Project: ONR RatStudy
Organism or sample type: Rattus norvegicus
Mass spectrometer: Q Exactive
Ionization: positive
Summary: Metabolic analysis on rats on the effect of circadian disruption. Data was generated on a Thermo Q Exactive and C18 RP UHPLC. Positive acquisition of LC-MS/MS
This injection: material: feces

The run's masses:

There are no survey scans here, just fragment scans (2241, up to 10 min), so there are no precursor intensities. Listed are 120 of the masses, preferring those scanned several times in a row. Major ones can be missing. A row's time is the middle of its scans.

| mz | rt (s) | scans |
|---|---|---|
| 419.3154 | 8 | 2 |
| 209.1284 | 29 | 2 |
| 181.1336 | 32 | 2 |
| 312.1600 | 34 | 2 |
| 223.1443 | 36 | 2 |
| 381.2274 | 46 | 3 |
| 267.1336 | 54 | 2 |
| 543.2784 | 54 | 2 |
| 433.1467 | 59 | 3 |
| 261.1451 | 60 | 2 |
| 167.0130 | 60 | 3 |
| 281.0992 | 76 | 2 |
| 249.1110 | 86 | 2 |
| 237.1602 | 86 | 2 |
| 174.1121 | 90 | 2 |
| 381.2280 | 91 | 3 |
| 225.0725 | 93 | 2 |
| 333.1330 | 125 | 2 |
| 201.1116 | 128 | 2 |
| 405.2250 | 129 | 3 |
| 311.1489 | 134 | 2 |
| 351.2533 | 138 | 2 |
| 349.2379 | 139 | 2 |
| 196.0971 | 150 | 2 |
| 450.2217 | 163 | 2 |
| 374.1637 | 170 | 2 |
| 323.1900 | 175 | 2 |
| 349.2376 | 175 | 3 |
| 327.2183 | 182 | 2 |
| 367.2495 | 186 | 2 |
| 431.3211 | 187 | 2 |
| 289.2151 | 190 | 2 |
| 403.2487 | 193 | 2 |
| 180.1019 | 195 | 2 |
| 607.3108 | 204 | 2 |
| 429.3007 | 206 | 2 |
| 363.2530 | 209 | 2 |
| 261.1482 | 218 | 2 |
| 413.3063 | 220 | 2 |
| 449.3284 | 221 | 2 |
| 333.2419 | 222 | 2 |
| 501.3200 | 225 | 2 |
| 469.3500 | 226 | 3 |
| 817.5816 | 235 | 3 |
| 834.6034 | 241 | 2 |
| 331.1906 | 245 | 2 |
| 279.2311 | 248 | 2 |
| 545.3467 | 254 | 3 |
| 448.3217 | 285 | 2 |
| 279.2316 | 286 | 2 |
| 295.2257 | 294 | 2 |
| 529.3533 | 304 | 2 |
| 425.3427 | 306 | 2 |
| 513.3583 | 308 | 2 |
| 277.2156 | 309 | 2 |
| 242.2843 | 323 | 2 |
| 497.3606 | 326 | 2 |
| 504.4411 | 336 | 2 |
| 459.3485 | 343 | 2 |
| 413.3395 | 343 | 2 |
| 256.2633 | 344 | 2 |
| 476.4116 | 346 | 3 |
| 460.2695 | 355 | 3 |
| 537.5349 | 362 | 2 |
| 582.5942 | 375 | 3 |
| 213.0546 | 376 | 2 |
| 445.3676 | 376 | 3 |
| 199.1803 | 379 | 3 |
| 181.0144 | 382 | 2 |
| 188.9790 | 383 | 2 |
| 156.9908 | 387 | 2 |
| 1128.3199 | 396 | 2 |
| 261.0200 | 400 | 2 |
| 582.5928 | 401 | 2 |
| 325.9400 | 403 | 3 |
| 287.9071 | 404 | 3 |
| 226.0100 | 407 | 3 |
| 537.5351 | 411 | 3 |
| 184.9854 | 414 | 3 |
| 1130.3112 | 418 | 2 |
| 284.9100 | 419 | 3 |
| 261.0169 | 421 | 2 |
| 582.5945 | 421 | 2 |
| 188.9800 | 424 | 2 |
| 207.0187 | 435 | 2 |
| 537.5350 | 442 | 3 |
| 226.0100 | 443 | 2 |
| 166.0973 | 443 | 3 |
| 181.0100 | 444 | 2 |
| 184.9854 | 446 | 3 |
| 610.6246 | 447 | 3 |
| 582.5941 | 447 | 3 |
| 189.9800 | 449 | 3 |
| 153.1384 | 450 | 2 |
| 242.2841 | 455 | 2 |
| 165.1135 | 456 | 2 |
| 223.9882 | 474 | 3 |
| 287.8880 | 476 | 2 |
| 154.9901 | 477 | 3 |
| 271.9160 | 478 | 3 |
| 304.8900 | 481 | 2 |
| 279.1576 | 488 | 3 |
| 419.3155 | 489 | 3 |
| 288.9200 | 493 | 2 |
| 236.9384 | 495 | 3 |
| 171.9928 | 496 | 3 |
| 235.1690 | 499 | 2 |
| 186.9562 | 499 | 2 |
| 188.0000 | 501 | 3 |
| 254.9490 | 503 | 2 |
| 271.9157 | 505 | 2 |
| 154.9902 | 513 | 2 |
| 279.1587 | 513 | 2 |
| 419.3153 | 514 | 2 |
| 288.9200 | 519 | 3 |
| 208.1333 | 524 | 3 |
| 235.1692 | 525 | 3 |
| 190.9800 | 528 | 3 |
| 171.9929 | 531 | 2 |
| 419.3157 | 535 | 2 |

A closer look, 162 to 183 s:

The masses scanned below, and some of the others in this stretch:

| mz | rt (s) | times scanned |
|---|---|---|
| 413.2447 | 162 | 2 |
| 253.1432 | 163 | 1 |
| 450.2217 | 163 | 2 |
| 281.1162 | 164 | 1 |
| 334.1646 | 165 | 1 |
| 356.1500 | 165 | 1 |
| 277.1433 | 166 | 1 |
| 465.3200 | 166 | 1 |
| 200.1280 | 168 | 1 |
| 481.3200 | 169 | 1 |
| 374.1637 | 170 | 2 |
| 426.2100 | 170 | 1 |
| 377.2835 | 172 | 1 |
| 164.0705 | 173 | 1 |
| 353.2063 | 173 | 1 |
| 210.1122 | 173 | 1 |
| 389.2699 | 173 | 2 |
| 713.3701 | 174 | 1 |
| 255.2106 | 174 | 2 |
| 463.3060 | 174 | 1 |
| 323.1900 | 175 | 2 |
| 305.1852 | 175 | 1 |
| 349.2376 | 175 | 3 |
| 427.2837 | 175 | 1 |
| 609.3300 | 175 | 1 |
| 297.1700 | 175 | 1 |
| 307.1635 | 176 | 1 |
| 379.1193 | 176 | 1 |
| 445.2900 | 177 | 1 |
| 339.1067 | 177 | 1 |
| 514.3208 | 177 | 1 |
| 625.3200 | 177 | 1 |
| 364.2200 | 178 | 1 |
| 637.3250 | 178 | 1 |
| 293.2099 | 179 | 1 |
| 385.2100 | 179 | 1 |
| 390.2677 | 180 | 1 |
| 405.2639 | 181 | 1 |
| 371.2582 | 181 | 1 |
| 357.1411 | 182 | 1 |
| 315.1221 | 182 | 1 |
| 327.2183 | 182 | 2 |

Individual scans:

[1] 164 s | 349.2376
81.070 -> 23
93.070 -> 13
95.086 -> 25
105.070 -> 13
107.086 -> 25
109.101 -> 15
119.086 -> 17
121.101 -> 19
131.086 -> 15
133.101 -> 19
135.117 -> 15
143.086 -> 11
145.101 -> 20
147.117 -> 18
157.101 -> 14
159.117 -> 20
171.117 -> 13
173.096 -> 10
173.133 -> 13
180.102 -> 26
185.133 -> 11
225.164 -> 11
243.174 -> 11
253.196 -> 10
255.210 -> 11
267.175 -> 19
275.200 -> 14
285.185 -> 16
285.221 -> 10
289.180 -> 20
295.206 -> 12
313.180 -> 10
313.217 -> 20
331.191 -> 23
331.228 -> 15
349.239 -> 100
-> C21H33O4+; most likely C21H32O4 as [M+H]+. No structure assigned.
Assigned peaks:
  81.070 C6H9+
  93.070 C7H9+
  95.086 C7H11+
  105.070 C8H9+
  107.086 C8H11+
  109.101 C8H13+
  119.086 C9H11+
  131.086 C10H11+
  133.101 C10H13+
  135.117 C10H15+
  143.086 C11H11+
  145.101 C11H13+
  147.117 C11H15+
  157.101 C12H13+ (loss of C9H20O4)
  159.117 C12H15+ (loss of C9H18O4)
  171.117 C13H15+ (loss of C8H18O4)
  173.096 C12H13O+ (loss of C9H20O3)
  173.133 C13H17+ (loss of C8H16O4)
  185.133 C14H17+ (loss of C7H16O4)
  243.174 C17H23O+ (loss of C4H10O3)
  253.196 C19H25+
  255.210 C19H27+ (loss of C2H6O4)
  267.175 C19H23O+
  275.200 C18H27O2+ (loss of C3H6O2)
  285.185 C19H25O2+
  285.221 C20H29O+ (loss of CH2O2 + H2O)
  289.180 C18H25O3+ (loss of C3H8O)
  295.206 C21H27O+ (loss of 3 H2O)
  313.217 C21H29O2+ (loss of 2 H2O)
  331.228 C21H31O3+ (loss of H2O)
  349.239 C21H33O4+ (precursor)
Candidates for C21H32O4 [M+H]+, with the chance of each:
  Alfadolone, CC12CC(=O)C3C(CCC4CC(O)CCC43C)C1CCC2C(=O)CO: 26%
  COC(=O)C1CCC2C3CCC4CC(O)CCC4(C)C3C(=O)CC12C: 14%
  CC(=O)C1(O)CCC2C3CCC4CC(O)CCC4(C)C3C(=O)CC21C: 12%
  CC(=O)C1CCC2C3CCC4CC(O)C(O)CC4(C)C3C(=O)CC12C: 5%
  none of these: 43%

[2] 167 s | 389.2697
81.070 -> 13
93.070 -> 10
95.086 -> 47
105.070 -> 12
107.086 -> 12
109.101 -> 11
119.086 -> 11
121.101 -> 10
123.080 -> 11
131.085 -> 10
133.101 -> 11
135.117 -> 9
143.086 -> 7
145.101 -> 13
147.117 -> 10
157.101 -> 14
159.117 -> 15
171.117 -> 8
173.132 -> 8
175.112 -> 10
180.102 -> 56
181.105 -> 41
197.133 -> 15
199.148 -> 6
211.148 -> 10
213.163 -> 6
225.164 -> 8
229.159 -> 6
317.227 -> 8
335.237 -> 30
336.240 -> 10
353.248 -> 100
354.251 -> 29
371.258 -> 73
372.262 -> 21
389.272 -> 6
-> Ion formula C24H37O4+; adduct and structure open. Class: Steroids and steroid derivatives.
Assigned peaks:
  81.070 C6H9+
  93.070 C7H9+
  95.086 C7H11+
  105.070 C8H9+
  107.086 C8H11+
  109.101 C8H13+
  119.086 C9H11+
  123.080 C8H11O+
  131.085 C10H11+
  133.101 C10H13+
  135.117 C10H15+
  143.086 C11H11+
  145.101 C11H13+
  147.117 C11H15+
  157.101 C12H13+
  159.117 C12H15+
  171.117 C13H15+
  173.132 C13H17+
  175.112 C12H15O+
  197.133 C15H17+ (loss of C9H20O4)
  199.148 C15H19+ (loss of C9H18O4)
  211.148 C16H19+ (loss of C8H18O4)
  213.163 C16H21+ (loss of C8H16O4)
  225.164 C17H21+ (loss of C7H16O4)
  229.159 C16H21O+ (loss of C8H16O3)
  317.227 C24H29+
  335.237 C24H31O+ (loss of 3 H2O)
  353.248 C24H33O2+ (loss of 2 H2O)
  371.258 C24H35O3+ (loss of H2O)
  389.272 C24H37O4+ (precursor)

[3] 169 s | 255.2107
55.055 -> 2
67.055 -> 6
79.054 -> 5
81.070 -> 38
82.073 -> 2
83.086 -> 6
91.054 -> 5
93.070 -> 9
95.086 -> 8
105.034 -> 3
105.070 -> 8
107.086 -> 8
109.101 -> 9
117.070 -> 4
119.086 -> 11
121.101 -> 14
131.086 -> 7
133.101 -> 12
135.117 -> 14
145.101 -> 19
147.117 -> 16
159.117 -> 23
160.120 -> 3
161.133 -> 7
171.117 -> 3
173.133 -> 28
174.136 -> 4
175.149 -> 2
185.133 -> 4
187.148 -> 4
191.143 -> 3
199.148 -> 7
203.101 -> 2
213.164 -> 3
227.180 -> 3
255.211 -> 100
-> Ion formula C19H27+; adduct and structure open. Class: Steroids and steroid derivatives.
Assigned peaks:
  55.055 C4H7+
  67.055 C5H7+ (loss of C14H20)
  79.054 C6H7+ (loss of C13H20)
  81.070 C6H9+ (loss of C13H18)
  83.086 C6H11+ (loss of C13H16)
  91.054 C7H7+ (loss of C12H20)
  93.070 C7H9+ (loss of C12H18)
  95.086 C7H11+ (loss of C12H16)
  105.070 C8H9+ (loss of C11H18)
  107.086 C8H11+ (loss of C11H16)
  109.101 C8H13+ (loss of C11H14)
  117.070 C9H9+ (loss of C10H18)
  119.086 C9H11+ (loss of C10H16)
  131.086 C10H11+ (loss of C9H16)
  133.101 C10H13+ (loss of C9H14)
  135.117 C10H15+ (loss of C9H12)
  145.101 C11H13+ (loss of C8H14)
  147.117 C11H15+ (loss of C8H12)
  159.117 C12H15+ (loss of C7H12)
  161.133 C12H17+ (loss of C7H10)
  171.117 C13H15+ (loss of C6H12)
  173.133 C13H17+ (loss of C6H10)
  175.149 C13H19+ (loss of C6H8)
  185.133 C14H17+ (loss of C5H10)
  187.148 C14H19+ (loss of C5H8)
  199.148 C15H19+ (loss of C4H8)
  213.164 C16H21+ (loss of C3H6)
  227.180 C17H23+ (loss of C2H4)
  255.211 C19H27+ (precursor)

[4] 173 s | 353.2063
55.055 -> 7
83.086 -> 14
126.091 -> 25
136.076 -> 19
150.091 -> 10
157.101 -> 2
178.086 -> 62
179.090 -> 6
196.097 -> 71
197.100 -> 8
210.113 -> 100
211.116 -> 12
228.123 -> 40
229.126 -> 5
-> Fragments with one fitting formula: 83.086 C6H11+, 55.055 C4H7+. Tentative formulas, best first: C18H29N2O5+, score 0.33. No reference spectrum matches.

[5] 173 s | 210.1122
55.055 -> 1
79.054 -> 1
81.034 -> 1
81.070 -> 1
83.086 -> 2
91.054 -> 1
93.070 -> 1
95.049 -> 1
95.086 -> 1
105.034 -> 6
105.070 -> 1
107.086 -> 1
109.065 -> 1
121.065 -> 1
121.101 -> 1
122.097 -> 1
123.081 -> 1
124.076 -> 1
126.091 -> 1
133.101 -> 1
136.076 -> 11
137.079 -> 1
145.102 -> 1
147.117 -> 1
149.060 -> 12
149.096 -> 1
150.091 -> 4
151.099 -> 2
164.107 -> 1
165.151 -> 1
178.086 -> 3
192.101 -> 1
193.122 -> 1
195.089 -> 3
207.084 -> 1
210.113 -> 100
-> Ion formula C11H16NO3+; adduct and structure open.
Assigned peaks:
  55.055 C4H7+ (loss of C7H9NO3)
  79.054 C6H7+ (loss of C5H9NO3)
  81.034 C5H5O+ (loss of C6H11NO2)
  81.070 C6H9+ (loss of C5H7NO3)
  83.086 C6H11+ (loss of C5H5NO3)
  91.054 C7H7+ (loss of C4H9NO3)
  93.070 C7H9+ (loss of C4H7NO3)
  95.049 C6H7O+ (loss of C5H9NO2)
  95.086 C7H11+ (loss of C4H5NO3)
  105.034 C7H5O+ (loss of C4H11NO2)
  105.070 C8H9+ (loss of C3H7NO3)
  107.086 C8H11+ (loss of C3H5NO3)
  109.065 C7H9O+ (loss of C4H7NO2)
  121.065 C8H9O+ (loss of C3H7NO2)
  122.097 C8H12N+ (loss of C3H4O3)
  123.081 C8H11O+ (loss of C3H5NO2)
  124.076 C7H10NO+ (loss of C4H6O2)
  126.091 C7H12NO+ (loss of C4H4O2)
  133.101 C10H13+ (loss of CH3NO3)
  136.076 C8H10NO+ (loss of C3H6O2)
  149.060 C9H9O2+ (loss of C2H7NO)
  149.096 C10H13O+ (loss of CH3NO2)
  150.091 C9H12NO+ (loss of C2H4O2)
  151.099 C9H13NO+•
  164.107 C10H14NO+ (loss of CH2O2)
  178.086 C10H12NO2+ (loss of CH4O)
  192.101 C11H14NO2+ (loss of H2O)
  195.089 C10H13NO3+•
  210.113 C11H16NO3+ (precursor)

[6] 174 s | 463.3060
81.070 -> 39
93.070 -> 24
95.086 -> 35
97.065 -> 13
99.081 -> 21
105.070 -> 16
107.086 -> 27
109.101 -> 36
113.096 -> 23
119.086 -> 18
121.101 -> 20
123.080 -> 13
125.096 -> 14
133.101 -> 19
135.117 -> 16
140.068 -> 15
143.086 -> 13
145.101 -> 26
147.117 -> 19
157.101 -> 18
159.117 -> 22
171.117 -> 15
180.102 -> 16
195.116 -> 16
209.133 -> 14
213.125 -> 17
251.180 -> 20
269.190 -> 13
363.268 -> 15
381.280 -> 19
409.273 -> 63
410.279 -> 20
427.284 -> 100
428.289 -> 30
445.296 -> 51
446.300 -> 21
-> Neutral losses: H2O to 445.296, 2 H2O to 427.284, 3 H2O to 409.273. Fragments with one fitting formula: 171.117 C13H15+, 159.117 C12H15+, 157.101 C12H13+, 147.117 C11H15+, 145.101 C11H13+, 143.086 C11H11+, 135.117 C10H15+, 133.101 C10H13+, 119.086 C9H11+, 109.101 C8H13+, 107.086 C8H11+, 105.070 C8H9+, 95.086 C7H11+, 93.070 C7H9+, 81.070 C6H9+. Tentative formulas, best first: C28H39N4O2+, score 0.21. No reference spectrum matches.

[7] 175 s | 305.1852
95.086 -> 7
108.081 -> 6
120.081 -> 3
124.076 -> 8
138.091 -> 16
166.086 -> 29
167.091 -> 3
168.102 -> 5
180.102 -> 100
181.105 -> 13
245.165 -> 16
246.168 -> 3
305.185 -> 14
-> Ion formula C17H25N2O3+; adduct and structure open.
Assigned peaks:
  95.086 C7H11+
  108.081 C7H10N+ (loss of C10H15NO3)
  124.076 C7H10NO+ (loss of C10H15NO2)
  138.091 C8H12NO+ (loss of C9H13NO2)
  166.086 C9H12NO2+ (loss of C8H13NO)
  168.102 C9H14NO2+ (loss of C8H11NO)
  180.102 C10H14NO2+ (loss of C7H11NO)
  245.165 C15H21N2O+ (loss of C2H4O2)
  305.185 C17H25N2O3+ (precursor)

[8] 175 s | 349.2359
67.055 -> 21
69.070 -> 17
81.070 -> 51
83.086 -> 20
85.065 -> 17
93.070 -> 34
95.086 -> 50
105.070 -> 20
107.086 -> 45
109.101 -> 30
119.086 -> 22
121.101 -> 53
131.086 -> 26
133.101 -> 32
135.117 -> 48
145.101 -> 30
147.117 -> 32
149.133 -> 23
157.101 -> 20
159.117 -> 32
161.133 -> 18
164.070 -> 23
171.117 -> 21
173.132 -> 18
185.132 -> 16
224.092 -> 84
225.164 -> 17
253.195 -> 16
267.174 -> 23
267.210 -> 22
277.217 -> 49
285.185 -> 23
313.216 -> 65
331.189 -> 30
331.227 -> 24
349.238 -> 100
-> C21H33O4+; most likely C21H32O4 as [M+H]+. No structure assigned.
Assigned peaks:
  67.055 C5H7+
  69.070 C5H9+
  81.070 C6H9+
  83.086 C6H11+
  85.065 C5H9O+
  93.070 C7H9+
  95.086 C7H11+
  105.070 C8H9+
  107.086 C8H11+
  109.101 C8H13+
  119.086 C9H11+
  131.086 C10H11+
  133.101 C10H13+
  135.117 C10H15+
  145.101 C11H13+
  147.117 C11H15+
  149.133 C11H17+
  157.101 C12H13+ (loss of C9H20O4)
  159.117 C12H15+ (loss of C9H18O4)
  161.133 C12H17+ (loss of C9H16O4)
  171.117 C13H15+ (loss of C8H18O4)
  173.132 C13H17+ (loss of C8H16O4)
  185.132 C14H17+ (loss of C7H16O4)
  253.195 C19H25+
  267.174 C19H23O+
  267.210 C20H27+
  277.217 C18H29O2+ (loss of C3H4O2)
  285.185 C19H25O2+
  313.216 C21H29O2+ (loss of 2 H2O)
  331.227 C21H31O3+ (loss of H2O)
  349.238 C21H33O4+ (precursor)

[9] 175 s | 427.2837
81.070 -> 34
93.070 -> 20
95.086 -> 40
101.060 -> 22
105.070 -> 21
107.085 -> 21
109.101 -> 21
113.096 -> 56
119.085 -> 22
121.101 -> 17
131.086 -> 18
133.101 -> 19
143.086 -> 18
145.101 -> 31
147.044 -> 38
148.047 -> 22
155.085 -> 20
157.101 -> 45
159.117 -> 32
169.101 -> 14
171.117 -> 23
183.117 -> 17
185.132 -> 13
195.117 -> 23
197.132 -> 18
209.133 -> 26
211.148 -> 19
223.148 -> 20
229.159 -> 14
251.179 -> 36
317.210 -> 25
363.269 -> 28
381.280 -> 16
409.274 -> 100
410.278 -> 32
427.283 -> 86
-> Ion formula C27H39O4+; adduct and structure open. Class: Steroids and steroid derivatives.
Assigned peaks:
  81.070 C6H9+
  93.070 C7H9+
  95.086 C7H11+
  101.060 C5H9O2+
  105.070 C8H9+
  107.085 C8H11+
  109.101 C8H13+
  113.096 C7H13O+
  119.085 C9H11+
  131.086 C10H11+
  133.101 C10H13+
  143.086 C11H11+
  145.101 C11H13+
  147.044 C9H7O2+
  155.085 C12H11+
  157.101 C12H13+
  159.117 C12H15+
  169.101 C13H13+
  171.117 C13H15+
  183.117 C14H15+
  185.132 C14H17+
  195.117 C15H15+
  197.132 C15H17+
  209.133 C16H17+
  211.148 C16H19+
  223.148 C17H19+
  229.159 C16H21O+ (loss of C11H18O3)
  251.179 C19H23+ (loss of C8H16O4)
  317.210 C20H29O3+ (loss of C7H10O)
  363.269 C26H35O+ (loss of CH2O2 + H2O)
  381.280 C26H37O2+ (loss of CH2O2)
  409.274 C27H37O3+ (loss of H2O)
  427.283 C27H39O4+ (precursor)

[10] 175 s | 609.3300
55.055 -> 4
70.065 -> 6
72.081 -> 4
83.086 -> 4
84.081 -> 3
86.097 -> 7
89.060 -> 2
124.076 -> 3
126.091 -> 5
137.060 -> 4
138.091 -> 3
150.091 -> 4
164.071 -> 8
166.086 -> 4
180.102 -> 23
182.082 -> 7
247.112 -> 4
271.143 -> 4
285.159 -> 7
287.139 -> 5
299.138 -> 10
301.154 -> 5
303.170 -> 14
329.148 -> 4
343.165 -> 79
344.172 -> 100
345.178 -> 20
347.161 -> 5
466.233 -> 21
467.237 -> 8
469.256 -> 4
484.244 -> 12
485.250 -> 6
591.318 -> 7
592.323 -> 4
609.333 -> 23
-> Tentative composition C33H45N4O7+. Class: Tetrapyrroles and derivatives.
Assigned peaks:
  70.065 C4H8N+
  86.097 C5H12N+
  126.091 C7H12NO+
  164.071 C9H10NO2+
  180.102 C10H14NO2+
  182.082 C9H12NO3+
  247.112 C18H15O+
  285.159 C17H21N2O2+
  287.139 C16H19N2O3+
  299.138 C17H19N2O3+
  301.154 C17H21N2O3+
  303.170 C17H23N2O3+
  343.165 C19H23N2O4+
  347.161 C18H23N2O5+
  466.233 C26H32N3O5+ (loss of C7H13NO2)
  469.256 C28H37O6+ (loss of C5H8N4O)
  484.244 C26H34N3O6+ (loss of C7H11NO)
  591.318 C33H43N4O6+ (loss of H2O)
  609.333 C33H45N4O7+ (precursor)

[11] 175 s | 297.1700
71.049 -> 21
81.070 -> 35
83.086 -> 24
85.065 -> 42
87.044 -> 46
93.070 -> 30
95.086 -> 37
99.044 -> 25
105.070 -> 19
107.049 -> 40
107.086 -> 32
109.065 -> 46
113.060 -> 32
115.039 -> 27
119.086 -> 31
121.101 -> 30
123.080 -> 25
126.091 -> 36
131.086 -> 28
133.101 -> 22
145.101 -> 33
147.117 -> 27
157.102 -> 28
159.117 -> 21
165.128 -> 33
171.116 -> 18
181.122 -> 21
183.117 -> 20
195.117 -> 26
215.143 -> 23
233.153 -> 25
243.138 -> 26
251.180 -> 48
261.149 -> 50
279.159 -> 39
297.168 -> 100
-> Tentative composition C16H25O5+. A better scan would help confirm this.
Assigned peaks:
  71.049 C4H7O+
  81.070 C6H9+
  83.086 C6H11+
  85.065 C5H9O+
  87.044 C4H7O2+
  93.070 C7H9+
  95.086 C7H11+
  99.044 C5H7O2+ (loss of C11H18O3)
  105.070 C8H9+ (loss of C8H16O5)
  107.049 C7H7O+ (loss of C9H18O4)
  107.086 C8H11+ (loss of C8H14O5)
  109.065 C7H9O+ (loss of C9H16O4)
  113.060 C6H9O2+ (loss of C10H16O3)
  115.039 C5H7O3+ (loss of C11H18O2)
  119.086 C9H11+ (loss of C7H14O5)
  123.080 C8H11O+ (loss of C8H14O4)
  131.086 C10H11+ (loss of C6H14O5)
  133.101 C10H13+ (loss of C6H12O5)
  145.101 C11H13+ (loss of C5H12O5)
  147.117 C11H15+ (loss of C5H10O5)
  157.102 C12H13+
  159.117 C12H15+ (loss of C4H10O5)
  165.128 C11H17O+ (loss of C5H8O4)
  171.116 C13H15+
  181.122 C11H17O2+ (loss of C5H8O3)
  183.117 C14H15+
  195.117 C15H15+
  215.143 C15H19O+
  233.153 C15H21O2+ (loss of CH2O2 + H2O)
  243.138 C16H19O2+ (loss of 3 H2O)
  261.149 C16H21O3+ (loss of 2 H2O)
  279.159 C16H23O4+ (loss of H2O)
  297.168 C16H25O5+ (precursor)

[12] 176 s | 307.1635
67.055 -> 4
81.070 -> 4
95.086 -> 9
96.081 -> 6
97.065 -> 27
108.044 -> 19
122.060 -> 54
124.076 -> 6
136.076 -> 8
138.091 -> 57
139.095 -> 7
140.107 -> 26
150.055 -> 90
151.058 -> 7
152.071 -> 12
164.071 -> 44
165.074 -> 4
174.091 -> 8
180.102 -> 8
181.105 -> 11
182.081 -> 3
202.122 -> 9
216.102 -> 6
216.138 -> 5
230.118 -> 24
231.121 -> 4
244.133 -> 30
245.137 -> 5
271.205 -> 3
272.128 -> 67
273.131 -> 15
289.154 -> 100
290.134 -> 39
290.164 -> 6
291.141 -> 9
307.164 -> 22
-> Ion formula C16H23N2O4+; adduct and structure open.
Assigned peaks:
  95.086 C7H11+
  96.081 C6H10N+
  97.065 C6H9O+
  108.044 C6H6NO+ (loss of C10H17NO3)
  122.060 C7H8NO+ (loss of C9H15NO3)
  124.076 C7H10NO+ (loss of C9H13NO3)
  136.076 C8H10NO+ (loss of C8H13NO3)
  138.091 C8H12NO+ (loss of C8H11NO3)
  140.107 C8H14NO+ (loss of C8H9NO3)
  150.055 C8H8NO2+ (loss of C8H15NO2)
  152.071 C8H10NO2+ (loss of C8H13NO2)
  164.071 C9H10NO2+ (loss of C7H13NO2)
  174.091 C11H12NO+ (loss of C5H11NO3)
  180.102 C10H14NO2+ (loss of C6H9NO2)
  202.122 C13H16NO+ (loss of C3H7NO3)
  216.102 C13H14NO2+ (loss of C3H9NO2)
  216.138 C14H18NO+ (loss of C2H5NO3)
  230.118 C14H16NO2+ (loss of C2H7NO2)
  244.133 C15H18NO2+ (loss of CH5NO2)
  272.128 C16H18NO3+ (loss of H2O + NH3)
  289.154 C16H21N2O3+ (loss of H2O)
  307.164 C16H23N2O4+ (precursor)

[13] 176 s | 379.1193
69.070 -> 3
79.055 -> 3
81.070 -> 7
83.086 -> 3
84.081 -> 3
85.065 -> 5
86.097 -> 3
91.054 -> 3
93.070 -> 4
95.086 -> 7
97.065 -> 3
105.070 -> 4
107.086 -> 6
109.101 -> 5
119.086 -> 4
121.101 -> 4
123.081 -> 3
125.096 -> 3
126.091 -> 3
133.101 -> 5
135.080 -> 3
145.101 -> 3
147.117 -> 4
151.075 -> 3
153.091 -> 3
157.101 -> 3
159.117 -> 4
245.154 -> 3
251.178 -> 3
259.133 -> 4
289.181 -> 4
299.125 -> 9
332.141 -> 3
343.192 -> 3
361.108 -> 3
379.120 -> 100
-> Neutral losses: H2O to 361.108. Fragments with one fitting formula: 159.117 C12H15+, 157.101 C12H13+, 147.117 C11H15+, 145.101 C11H13+, 133.101 C10H13+, 119.086 C9H11+, 109.101 C8H13+, 107.086 C8H11+, 105.070 C8H9+, 95.086 C7H11+, 93.070 C7H9+, 91.054 C7H7+, 86.097 C5H12N+, 85.065 C5H9O+, 84.081 C5H10N+, 83.086 C6H11+, 81.070 C6H9+, 79.055 C6H7+, 69.070 C5H9+. No confident formula. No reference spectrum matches.

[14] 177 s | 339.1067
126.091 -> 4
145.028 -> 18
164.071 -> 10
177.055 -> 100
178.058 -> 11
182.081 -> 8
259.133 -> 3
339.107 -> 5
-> Ion formula C16H19O8+; adduct and structure open. Class: Cinnamic acids and derivatives.
Assigned peaks:
  145.028 C9H5O2+ (loss of C7H14O6)
  177.055 C10H9O3+ (loss of C6H10O5)
  339.107 C16H19O8+ (precursor)

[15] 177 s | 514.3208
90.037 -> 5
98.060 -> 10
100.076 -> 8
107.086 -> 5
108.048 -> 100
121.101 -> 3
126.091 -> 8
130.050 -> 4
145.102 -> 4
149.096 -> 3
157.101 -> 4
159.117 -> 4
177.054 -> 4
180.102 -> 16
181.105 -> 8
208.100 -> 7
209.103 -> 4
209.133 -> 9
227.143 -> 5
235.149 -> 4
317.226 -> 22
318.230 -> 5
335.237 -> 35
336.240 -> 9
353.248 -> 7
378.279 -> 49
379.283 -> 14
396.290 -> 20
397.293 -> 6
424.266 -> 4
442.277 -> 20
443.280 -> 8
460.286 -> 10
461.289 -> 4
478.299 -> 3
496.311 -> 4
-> C27H48NO6S+; most likely C27H47NO6S as [M+H]+. No structure assigned. Class: Steroids and steroid derivatives.
Assigned peaks:
  90.037 C3H8NS+
  98.060 C5H8NO+
  100.076 C5H10NO+
  107.086 C8H11+
  108.048 C3H10NOS+
  126.091 C7H12NO+
  159.117 C12H15+
  180.102 C10H14NO2+
  181.105 C11H17S+
  208.100 C8H18NO3S+
  209.103 C8H17O6+
  209.133 C16H17+
  227.143 C16H19O+
  235.149 C18H19+
  317.226 C24H29+
  335.237 C24H31O+
  353.248 C24H33O2+
  378.279 C26H36NO+
  396.290 C26H38NO2+
  442.277 C27H40NO2S+
  460.286 C27H42NO3S+ (loss of 3 H2O)
Candidates for C27H47NO6S [M+H]+, with the chance of each:
  CC(CCC(=O)NCCS(C)=O)C1CCC2C3C(O)C(O)C4CC(O)CCC4(C)C3CC(O)C12C (in silico): 12%
  none of these: 88%

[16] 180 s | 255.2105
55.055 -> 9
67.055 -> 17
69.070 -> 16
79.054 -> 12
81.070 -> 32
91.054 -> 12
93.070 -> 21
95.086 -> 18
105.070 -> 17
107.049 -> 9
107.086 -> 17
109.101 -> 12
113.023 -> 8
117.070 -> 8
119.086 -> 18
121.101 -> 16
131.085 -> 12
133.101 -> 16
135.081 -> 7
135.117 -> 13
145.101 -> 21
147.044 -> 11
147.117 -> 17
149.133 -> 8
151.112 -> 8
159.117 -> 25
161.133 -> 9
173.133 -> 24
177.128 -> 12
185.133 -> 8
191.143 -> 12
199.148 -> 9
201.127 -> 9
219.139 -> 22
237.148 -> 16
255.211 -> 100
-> Ion formula C19H27+; adduct and structure open. Class: Steroids and steroid derivatives.
Assigned peaks:
  55.055 C4H7+
  67.055 C5H7+ (loss of C14H20)
  69.070 C5H9+ (loss of C14H18)
  79.054 C6H7+ (loss of C13H20)
  81.070 C6H9+ (loss of C13H18)
  91.054 C7H7+ (loss of C12H20)
  93.070 C7H9+ (loss of C12H18)
  95.086 C7H11+ (loss of C12H16)
  105.070 C8H9+ (loss of C11H18)
  107.086 C8H11+ (loss of C11H16)
  109.101 C8H13+ (loss of C11H14)
  117.070 C9H9+ (loss of C10H18)
  119.086 C9H11+ (loss of C10H16)
  131.085 C10H11+ (loss of C9H16)
  133.101 C10H13+ (loss of C9H14)
  135.117 C10H15+ (loss of C9H12)
  145.101 C11H13+ (loss of C8H14)
  147.117 C11H15+ (loss of C8H12)
  149.133 C11H17+ (loss of C8H10)
  159.117 C12H15+ (loss of C7H12)
  161.133 C12H17+ (loss of C7H10)
  173.133 C13H17+ (loss of C6H10)
  185.133 C14H17+ (loss of C5H10)
  199.148 C15H19+ (loss of C4H8)
  255.211 C19H27+ (precursor)

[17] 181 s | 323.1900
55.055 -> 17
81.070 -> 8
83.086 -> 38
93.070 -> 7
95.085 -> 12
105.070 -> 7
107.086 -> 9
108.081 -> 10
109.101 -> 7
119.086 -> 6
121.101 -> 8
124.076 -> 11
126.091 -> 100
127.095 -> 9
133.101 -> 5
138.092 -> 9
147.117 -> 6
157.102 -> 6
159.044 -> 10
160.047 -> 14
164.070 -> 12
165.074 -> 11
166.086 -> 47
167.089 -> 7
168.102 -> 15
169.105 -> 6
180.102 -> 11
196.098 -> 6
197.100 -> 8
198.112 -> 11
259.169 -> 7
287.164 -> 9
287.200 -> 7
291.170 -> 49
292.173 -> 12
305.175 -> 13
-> Fragments with one fitting formula: 157.102 C12H13+, 147.117 C11H15+, 138.092 C8H12NO+, 133.101 C10H13+, 124.076 C7H10NO+, 119.086 C9H11+, 109.101 C8H13+, 108.081 C7H10N+, 107.086 C8H11+, 105.070 C8H9+, 95.085 C7H11+, 93.070 C7H9+, 83.086 C6H11+, 81.070 C6H9+, 55.055 C4H7+. No confident formula. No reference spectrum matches.

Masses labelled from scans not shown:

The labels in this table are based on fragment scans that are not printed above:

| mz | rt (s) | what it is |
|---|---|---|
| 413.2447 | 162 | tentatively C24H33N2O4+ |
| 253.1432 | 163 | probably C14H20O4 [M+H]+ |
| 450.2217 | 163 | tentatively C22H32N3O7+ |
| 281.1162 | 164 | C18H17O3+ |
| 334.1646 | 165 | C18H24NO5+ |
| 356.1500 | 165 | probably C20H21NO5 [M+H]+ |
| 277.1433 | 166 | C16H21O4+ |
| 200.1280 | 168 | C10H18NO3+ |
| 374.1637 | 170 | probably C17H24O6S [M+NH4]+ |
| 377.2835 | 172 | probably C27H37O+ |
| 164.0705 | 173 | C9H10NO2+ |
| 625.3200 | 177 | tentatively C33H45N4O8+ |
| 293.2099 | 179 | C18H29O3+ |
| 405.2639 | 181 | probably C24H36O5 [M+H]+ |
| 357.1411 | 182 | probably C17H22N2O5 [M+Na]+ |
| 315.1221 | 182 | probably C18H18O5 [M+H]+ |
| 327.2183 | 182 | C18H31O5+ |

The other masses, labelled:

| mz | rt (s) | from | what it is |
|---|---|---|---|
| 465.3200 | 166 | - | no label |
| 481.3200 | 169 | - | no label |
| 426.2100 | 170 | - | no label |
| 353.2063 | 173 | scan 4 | no label |
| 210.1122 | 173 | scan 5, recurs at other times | C11H16NO3+ (perhaps background, or a peak's tail) |
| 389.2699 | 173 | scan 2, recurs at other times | C24H37O4+ (perhaps background, or a peak's tail) |
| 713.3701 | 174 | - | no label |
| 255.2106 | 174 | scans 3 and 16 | C19H27+ |
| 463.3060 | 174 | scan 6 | no label |
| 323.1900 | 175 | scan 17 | no label |
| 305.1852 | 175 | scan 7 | C17H25N2O3+ |
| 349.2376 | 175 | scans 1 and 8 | probably C21H32O4 [M+H]+ |
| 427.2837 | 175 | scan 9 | C27H39O4+ |
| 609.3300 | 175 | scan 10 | tentatively C33H45N4O7+ |
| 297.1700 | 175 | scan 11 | tentatively C16H25O5+ |
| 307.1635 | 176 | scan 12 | C16H23N2O4+ |
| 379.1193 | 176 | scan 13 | no label |
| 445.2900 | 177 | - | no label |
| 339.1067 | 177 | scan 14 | C16H19O8+ |
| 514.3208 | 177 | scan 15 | probably C27H47NO6S [M+H]+ |
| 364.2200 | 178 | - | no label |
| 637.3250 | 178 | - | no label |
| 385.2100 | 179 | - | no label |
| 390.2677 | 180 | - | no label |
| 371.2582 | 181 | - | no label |